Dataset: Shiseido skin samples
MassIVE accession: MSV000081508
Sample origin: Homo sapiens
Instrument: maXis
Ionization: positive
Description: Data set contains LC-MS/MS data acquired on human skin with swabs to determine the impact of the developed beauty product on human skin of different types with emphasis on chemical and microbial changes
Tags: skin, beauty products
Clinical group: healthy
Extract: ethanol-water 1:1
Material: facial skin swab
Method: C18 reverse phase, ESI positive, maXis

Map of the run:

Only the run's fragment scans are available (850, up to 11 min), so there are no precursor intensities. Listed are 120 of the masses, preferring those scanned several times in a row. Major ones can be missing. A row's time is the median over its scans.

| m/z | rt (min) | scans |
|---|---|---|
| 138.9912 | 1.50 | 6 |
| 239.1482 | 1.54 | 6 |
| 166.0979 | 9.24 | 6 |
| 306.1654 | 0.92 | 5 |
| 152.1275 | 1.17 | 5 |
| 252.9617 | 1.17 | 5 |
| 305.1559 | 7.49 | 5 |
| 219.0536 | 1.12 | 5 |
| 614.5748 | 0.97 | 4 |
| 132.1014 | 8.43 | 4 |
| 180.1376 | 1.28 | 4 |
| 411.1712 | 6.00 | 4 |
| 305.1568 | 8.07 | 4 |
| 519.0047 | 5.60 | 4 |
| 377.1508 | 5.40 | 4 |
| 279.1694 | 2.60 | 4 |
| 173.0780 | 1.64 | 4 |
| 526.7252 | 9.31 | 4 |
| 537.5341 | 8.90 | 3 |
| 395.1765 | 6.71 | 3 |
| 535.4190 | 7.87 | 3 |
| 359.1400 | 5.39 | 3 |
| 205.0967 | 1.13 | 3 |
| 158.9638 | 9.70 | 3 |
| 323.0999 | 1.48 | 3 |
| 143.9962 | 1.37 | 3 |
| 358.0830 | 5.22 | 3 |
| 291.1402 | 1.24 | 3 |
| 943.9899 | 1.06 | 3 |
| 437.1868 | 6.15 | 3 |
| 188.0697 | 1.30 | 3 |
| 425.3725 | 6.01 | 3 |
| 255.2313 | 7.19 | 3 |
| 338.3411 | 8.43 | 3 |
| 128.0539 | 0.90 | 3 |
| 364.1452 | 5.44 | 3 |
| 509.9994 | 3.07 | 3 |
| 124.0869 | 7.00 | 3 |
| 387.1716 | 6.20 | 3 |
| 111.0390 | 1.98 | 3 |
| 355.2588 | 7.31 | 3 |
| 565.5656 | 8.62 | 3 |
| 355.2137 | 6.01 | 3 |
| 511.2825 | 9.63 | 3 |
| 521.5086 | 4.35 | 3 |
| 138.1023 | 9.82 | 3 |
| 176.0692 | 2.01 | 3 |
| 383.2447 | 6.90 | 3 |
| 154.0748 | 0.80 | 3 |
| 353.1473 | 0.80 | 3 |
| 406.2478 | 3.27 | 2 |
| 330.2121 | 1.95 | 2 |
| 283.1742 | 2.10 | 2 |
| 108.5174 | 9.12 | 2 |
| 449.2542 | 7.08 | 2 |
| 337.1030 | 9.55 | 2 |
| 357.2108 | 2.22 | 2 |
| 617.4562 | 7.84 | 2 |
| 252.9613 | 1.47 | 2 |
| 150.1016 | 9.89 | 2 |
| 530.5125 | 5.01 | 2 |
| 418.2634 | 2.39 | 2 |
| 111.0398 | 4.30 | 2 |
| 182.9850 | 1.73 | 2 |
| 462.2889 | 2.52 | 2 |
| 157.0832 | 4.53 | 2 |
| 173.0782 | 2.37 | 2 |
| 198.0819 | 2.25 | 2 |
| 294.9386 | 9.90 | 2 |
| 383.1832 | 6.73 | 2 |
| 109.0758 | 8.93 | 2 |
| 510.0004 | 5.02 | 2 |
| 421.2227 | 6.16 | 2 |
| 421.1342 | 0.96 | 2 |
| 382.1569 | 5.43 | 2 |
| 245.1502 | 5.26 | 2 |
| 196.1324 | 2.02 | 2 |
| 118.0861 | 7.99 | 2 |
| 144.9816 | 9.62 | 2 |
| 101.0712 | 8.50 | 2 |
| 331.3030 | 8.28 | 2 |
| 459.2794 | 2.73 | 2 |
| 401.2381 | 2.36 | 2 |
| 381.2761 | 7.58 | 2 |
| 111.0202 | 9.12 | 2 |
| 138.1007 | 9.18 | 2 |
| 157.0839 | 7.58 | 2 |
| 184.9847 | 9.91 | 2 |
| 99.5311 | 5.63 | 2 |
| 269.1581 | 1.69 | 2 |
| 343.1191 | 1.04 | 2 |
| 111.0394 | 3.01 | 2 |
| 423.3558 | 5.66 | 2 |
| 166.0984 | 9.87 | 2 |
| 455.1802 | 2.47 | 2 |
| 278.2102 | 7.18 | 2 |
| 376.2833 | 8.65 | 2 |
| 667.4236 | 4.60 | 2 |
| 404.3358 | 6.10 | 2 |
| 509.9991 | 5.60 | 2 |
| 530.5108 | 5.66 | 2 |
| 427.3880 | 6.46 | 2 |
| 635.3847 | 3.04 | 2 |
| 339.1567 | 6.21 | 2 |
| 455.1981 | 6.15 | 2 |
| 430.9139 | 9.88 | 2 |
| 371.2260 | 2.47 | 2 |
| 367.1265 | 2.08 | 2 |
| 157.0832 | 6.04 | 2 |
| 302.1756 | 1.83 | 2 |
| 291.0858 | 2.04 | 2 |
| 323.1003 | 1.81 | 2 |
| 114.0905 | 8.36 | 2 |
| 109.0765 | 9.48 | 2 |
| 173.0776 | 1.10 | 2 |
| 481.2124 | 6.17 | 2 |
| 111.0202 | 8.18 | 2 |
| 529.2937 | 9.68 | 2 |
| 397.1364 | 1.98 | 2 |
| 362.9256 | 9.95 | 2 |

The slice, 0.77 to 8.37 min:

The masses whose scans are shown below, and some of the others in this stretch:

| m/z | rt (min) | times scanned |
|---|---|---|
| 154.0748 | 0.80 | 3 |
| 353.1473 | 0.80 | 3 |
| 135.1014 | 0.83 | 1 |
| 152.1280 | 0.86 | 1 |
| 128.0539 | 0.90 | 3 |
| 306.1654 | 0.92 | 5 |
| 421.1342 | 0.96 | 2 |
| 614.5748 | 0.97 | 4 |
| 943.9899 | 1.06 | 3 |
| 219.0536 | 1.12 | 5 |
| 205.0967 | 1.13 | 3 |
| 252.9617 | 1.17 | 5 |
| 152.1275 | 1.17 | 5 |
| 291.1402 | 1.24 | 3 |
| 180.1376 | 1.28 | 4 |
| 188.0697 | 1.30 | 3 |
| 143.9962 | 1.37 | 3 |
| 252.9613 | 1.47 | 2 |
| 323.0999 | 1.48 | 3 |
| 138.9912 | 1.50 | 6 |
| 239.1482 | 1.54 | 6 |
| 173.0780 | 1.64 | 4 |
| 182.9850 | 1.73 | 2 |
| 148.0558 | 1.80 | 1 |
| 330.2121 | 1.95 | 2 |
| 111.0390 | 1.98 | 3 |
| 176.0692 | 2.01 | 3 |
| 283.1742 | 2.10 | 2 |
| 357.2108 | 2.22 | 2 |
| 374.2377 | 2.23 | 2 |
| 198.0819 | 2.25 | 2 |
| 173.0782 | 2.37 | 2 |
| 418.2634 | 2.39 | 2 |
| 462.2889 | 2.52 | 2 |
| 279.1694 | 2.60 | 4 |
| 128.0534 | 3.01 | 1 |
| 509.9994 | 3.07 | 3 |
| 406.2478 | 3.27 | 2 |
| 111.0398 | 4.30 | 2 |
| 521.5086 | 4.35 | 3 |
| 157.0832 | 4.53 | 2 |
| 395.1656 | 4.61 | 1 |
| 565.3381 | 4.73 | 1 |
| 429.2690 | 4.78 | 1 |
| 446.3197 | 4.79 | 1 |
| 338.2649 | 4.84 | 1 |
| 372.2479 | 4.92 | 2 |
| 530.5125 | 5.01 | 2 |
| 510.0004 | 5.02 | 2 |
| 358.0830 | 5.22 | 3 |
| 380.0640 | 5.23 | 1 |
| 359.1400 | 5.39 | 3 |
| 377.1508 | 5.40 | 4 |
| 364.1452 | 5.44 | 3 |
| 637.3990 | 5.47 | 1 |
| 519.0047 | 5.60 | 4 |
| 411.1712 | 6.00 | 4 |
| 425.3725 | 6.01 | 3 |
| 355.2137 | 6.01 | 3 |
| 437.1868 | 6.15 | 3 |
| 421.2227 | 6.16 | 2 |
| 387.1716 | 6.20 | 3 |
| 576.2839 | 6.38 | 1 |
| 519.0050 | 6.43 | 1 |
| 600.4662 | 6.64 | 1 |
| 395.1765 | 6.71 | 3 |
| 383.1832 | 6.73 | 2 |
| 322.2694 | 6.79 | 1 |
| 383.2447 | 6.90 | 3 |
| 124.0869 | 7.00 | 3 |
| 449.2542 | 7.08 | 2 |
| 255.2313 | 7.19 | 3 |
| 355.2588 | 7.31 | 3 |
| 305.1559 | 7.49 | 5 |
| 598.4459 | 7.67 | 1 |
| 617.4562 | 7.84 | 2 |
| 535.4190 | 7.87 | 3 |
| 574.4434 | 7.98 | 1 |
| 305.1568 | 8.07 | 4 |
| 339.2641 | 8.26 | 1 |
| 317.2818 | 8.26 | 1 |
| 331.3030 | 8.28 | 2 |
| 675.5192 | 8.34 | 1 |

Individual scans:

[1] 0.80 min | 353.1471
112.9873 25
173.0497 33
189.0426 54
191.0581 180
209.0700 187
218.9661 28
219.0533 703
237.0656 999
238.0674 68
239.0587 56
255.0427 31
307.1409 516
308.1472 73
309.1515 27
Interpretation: Ion formula probably C20H21N2O4+. This scan alone may not settle the call.

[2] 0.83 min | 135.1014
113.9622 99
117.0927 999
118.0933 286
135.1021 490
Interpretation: Likely formula C6H14O3 ([M+H]+, ion C6H15O3+). Class: Organooxygen compounds. This scan alone may not settle the call.

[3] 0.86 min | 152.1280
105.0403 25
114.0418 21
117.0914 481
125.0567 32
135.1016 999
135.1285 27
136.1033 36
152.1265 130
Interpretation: Elutes with scan 2, and the two masses fit one molecule, C6H14O3, as [M+H]+ there and [M+NH4]+ here. That would make the ion C6H18NO3+.
Possible structures for C6H14O3 [M+NH4]+ (probability):
- 1,1'-oxydi-2-propanol, CC(O)COCC(C)O (17%)
- poly(propylene glycol) macromolecule, CC(O)COC(C)CO (12%)
- 3-(3-hydroxypropoxy)propan-1-ol, OCCCOCCCO (7%)
- none of these (64%)

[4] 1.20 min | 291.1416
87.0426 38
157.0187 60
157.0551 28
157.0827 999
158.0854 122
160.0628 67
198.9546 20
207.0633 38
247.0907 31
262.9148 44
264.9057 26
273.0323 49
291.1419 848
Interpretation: Likely formula C11H24O7 ([M+Na]+, ion C11H24NaO7+). Another ion of the same compound would help confirm this.

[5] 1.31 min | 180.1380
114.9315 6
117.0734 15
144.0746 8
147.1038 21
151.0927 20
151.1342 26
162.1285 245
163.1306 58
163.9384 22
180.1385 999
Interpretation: Ion formula C11H18NO+; adduct and structure open.

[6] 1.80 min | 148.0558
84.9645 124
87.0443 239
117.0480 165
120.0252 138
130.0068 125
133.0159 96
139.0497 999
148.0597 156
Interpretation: Neutral losses: C2H4 to 120.0252. Low-mass fragments fit 87.0443 C4H7O2+.

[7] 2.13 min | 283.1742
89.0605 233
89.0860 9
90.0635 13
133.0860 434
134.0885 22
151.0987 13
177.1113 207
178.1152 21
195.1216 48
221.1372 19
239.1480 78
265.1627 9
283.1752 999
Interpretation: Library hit: Hexaethylene glycol; C12H26O7; [M+H]+; OCCOCCOCCOCCOCCOCCO. (Organic oxygen compounds / Organooxygen compounds)

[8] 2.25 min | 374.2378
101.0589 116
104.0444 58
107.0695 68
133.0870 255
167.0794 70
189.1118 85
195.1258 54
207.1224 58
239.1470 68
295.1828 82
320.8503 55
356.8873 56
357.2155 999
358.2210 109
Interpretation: Likely formula C15H32O9 ([M+NH4]+, ion C15H36NO9+). Class: Glycerolipids.
Possible structures for C15H32O9 [M+NH4]+ (probability):
- OCCOCCOCCOCCOCC(O)COCCOCCO (in silico) (6%)
- 1,3-bis[2-[2-(2-hydroxyethoxy)ethoxy]ethoxy]propan-2-ol, OCCOCCOCCOCC(O)COCCOCCOCCO (5%)
- OCCOCCOCCOCCOCCOCC(O)COCCO (in silico) (3%)
- none of these (86%)

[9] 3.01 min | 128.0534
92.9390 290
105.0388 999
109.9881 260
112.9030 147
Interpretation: Ion formula probably C6H10NS+. Much of the strong signal is not assigned to this ion.

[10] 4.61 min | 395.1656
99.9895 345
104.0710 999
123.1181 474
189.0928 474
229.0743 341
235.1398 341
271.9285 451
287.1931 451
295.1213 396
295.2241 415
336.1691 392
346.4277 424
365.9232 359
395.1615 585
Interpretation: Low-mass fragments fit 123.1181 C9H15+, 104.0710 C4H10NO2+.

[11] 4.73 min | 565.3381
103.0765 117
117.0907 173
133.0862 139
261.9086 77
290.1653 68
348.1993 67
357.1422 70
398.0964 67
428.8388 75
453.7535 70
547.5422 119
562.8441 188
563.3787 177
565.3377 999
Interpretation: No annotation.

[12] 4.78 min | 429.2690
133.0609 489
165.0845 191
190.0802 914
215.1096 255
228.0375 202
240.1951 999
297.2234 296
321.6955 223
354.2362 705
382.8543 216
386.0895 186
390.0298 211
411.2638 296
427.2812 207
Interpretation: Neutral losses: C2H5NO2 to 354.2362, C5H8O4 to 297.2234.

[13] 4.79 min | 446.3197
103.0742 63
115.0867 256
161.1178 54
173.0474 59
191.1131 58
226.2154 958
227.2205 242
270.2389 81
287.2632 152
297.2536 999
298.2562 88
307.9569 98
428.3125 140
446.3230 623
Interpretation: Neutral losses: H2O to 428.3125. Low-mass fragments fit 115.0867 C5H11N2O+.

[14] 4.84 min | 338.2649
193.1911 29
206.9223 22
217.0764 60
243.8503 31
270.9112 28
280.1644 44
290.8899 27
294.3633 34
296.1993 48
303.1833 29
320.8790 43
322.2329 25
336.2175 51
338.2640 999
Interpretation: Ion formula C18H37NNaO3+; adduct and structure open. Another ion of the same compound would help confirm this.

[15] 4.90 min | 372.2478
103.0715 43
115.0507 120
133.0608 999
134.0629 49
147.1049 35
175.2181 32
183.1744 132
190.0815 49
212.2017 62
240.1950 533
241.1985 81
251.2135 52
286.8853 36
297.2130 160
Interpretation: Likely CCCCCCCCCCCC(=O)NCC(=O)NCC(=O)NCC(=O)O or a close isomer (C18H33N3O5, [M+H]+).

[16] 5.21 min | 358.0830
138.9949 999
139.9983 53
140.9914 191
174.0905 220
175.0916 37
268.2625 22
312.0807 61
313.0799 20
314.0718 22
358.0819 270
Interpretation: Neutral formula C19H16ClNO4 ([M+H]+); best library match Indomethacin, SMILES n1(C(=O)c2ccc(Cl)cc2)c(C)c(CC(=O)O)c2cc(OC)ccc21. (Organoheterocyclic compounds > Indoles and derivatives)

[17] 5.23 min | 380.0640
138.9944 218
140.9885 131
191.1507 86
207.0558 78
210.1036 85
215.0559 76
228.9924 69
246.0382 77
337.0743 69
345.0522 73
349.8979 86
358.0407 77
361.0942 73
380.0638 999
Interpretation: Comes out with scan 16, and together they fit one molecule, C19H16ClNO4, as [M+H]+ there and [M+Na]+ here. So this ion is probably C19H16ClNNaO4+.

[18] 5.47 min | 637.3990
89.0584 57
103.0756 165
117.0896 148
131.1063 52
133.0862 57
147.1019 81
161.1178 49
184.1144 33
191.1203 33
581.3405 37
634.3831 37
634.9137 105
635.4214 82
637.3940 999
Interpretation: Neutral losses: C4H8 to 581.3405. Low-mass fragments fit 89.0584 C4H9O2+.

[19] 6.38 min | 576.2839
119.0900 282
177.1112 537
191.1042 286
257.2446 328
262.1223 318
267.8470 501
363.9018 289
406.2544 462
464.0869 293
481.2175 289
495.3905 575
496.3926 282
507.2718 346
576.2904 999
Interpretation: No annotation.

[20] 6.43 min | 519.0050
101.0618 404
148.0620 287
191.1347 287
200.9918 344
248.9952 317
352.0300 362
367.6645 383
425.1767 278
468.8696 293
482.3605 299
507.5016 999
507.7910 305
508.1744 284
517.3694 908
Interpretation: Not annotated.

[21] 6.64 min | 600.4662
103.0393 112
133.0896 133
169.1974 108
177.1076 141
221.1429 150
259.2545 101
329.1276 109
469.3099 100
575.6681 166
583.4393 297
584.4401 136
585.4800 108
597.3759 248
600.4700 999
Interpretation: Ion formula probably C30H66NO10+.

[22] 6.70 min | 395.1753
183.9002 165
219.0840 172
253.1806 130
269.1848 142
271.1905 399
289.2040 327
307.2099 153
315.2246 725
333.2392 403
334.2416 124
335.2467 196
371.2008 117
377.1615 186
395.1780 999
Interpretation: Neutral losses: H2O to 377.1615.

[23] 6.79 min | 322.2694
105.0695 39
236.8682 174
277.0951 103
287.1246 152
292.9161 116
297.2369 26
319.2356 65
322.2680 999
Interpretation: Ion formula C18H37NNaO2+; adduct and structure open. Another ion of the same compound would help confirm this.

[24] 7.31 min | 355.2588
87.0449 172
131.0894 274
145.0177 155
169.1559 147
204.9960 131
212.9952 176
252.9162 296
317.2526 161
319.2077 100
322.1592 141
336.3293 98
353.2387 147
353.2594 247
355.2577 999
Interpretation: Low-mass fragments fit 87.0449 C4H7O2+.

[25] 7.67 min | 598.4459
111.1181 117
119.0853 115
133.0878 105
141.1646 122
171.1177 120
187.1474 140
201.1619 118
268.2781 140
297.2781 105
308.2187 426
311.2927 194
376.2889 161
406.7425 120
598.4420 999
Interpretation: Low-mass fragments fit 141.1646 C10H21+, 111.1181 C8H15+.

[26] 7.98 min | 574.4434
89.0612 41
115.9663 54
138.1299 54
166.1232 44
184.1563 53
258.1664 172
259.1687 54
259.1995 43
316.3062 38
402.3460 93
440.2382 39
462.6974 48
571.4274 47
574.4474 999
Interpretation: Low-mass fragments fit 89.0612 C4H9O2+.

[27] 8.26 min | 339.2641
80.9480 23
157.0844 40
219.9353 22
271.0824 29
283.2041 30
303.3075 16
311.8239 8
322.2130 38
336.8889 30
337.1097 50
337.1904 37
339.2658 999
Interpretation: Ion formula probably C22H36NaO+. Another ion of the same compound would help confirm this.

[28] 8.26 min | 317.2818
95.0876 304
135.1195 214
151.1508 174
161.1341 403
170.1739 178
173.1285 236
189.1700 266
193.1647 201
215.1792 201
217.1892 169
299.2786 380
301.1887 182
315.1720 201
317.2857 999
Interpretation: Ion formula probably C22H37O+. This scan alone may not settle the call. Much of the strong signal is not assigned to this ion.

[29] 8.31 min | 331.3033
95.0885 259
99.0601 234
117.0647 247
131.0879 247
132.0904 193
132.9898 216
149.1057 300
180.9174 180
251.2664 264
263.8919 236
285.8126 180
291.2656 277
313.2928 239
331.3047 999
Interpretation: Neutral losses: H2O to 313.2928. Low-mass fragments fit 117.0647 C4H9N2O2+.

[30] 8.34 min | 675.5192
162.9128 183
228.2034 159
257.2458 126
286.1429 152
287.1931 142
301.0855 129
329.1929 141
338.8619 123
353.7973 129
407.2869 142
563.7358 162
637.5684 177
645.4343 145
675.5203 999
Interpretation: Ion formula probably C39H72NaO7+. Another ion of the same compound would help confirm this.

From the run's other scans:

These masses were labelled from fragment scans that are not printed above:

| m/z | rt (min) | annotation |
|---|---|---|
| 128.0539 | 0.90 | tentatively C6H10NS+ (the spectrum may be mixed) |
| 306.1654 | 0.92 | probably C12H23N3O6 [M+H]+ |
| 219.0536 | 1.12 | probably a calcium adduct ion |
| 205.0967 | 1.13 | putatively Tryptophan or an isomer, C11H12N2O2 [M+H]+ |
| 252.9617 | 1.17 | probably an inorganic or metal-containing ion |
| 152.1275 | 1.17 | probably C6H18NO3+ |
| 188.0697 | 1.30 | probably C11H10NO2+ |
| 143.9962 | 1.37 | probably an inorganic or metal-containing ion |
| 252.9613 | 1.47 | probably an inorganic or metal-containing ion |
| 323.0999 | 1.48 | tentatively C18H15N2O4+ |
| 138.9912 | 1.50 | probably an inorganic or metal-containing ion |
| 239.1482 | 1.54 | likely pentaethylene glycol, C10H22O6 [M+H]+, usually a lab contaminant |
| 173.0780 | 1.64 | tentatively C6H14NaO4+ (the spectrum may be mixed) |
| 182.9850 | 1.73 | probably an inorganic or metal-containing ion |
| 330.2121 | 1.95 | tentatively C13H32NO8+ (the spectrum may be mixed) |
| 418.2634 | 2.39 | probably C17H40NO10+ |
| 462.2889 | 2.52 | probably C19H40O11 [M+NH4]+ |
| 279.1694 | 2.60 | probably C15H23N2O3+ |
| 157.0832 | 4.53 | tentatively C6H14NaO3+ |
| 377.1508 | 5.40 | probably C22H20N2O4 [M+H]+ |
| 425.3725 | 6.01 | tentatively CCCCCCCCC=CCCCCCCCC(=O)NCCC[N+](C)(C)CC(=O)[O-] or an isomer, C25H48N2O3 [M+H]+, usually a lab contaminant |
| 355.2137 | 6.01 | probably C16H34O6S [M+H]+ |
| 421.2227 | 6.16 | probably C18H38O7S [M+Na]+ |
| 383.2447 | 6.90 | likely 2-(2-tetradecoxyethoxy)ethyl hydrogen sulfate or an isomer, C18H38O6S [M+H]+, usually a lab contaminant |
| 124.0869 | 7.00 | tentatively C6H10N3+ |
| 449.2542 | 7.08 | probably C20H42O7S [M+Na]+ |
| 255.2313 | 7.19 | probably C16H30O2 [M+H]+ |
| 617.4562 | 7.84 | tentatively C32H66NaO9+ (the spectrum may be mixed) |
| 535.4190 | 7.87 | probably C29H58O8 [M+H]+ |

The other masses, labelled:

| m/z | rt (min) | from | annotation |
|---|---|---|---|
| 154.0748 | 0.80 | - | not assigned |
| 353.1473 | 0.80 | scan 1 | tentatively C20H21N2O4+ |
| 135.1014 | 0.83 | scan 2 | probably C6H14O3 [M+H]+ |
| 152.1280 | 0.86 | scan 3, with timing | probably [M+NH4]+ of the molecule that gives 135.1014 (C6H14O3) |
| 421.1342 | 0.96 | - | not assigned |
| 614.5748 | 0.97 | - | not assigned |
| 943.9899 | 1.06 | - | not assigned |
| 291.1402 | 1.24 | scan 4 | probably C11H24O7 [M+Na]+ |
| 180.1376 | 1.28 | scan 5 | C11H18NO+ |
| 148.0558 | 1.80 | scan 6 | not assigned |
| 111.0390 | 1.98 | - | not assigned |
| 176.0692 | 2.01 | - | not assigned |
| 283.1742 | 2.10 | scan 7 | putatively Hexaethylene glycol, C12H26O7 [M+H]+, usually a lab contaminant |
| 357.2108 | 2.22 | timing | probably [M+H]+ of the molecule that gives 374.2377 (C15H32O9) |
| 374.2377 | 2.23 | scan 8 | probably C15H32O9 [M+NH4]+ |
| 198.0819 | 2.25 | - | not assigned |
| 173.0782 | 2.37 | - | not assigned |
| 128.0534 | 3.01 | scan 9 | tentatively C6H10NS+ (the spectrum may be mixed) |
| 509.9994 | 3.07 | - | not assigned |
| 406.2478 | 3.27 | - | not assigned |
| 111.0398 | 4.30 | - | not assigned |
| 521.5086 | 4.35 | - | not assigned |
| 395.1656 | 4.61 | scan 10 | not assigned |
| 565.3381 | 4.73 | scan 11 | not assigned |
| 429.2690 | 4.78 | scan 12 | not assigned |
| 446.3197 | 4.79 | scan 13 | not assigned |
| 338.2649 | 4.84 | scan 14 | probably C18H37NNaO3+ |
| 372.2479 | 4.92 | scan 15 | likely CCCCCCCCCCCC(=O)NCC(=O)NCC(=O)NCC(=O)O or an isomer, C18H33N3O5 [M+H]+ |
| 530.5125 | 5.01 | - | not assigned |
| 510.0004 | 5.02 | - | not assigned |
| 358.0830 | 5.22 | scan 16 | putatively Indomethacin, C19H16ClNO4 [M+H]+ |
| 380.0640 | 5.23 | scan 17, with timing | probably [M+Na]+ of the molecule that gives 358.0830 (putatively Indomethacin) |
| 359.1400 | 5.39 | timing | probably [M+H-H2O]+ of the molecule that gives 377.1508 (C22H20N2O4) |
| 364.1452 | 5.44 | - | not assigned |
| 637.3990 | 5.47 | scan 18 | not assigned |
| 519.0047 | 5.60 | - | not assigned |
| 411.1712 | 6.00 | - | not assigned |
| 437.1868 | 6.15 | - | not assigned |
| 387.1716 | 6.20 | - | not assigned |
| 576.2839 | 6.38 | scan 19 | not assigned |
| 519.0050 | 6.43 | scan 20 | not assigned |
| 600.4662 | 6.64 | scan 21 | tentatively C30H66NO10+ |
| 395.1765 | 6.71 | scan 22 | not assigned |
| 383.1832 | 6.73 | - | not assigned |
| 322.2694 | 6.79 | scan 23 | probably C18H37NNaO2+ |
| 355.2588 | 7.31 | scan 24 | not assigned |
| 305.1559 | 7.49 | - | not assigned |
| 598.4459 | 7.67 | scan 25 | not assigned |
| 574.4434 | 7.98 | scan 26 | not assigned |
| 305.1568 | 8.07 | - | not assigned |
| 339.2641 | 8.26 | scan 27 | tentatively C22H36NaO+ |
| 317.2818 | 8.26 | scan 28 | tentatively C22H37O+ (the spectrum may be mixed) |
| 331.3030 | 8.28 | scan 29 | not assigned |
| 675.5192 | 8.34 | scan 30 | tentatively C39H72NaO7+ |

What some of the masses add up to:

- At 0.83 min, 2 masses probably come from one molecule, C6H14O3: 135.1014 [M+H]+ and 152.1280 [M+NH4]+.
- At 2.23 min, 2 masses probably come from one molecule, C15H32O9: 374.2377 [M+NH4]+ and 357.2108 [M+H]+.
- At 5.22 min, 2 masses probably come from one molecule, putatively Indomethacin (C19H16ClNO4): 358.0830 [M+H]+ and 380.0640 [M+Na]+.
- At 5.40 min, 2 masses probably come from one molecule, C22H20N2O4: 377.1508 [M+H]+ and 359.1400 [M+H-H2O]+.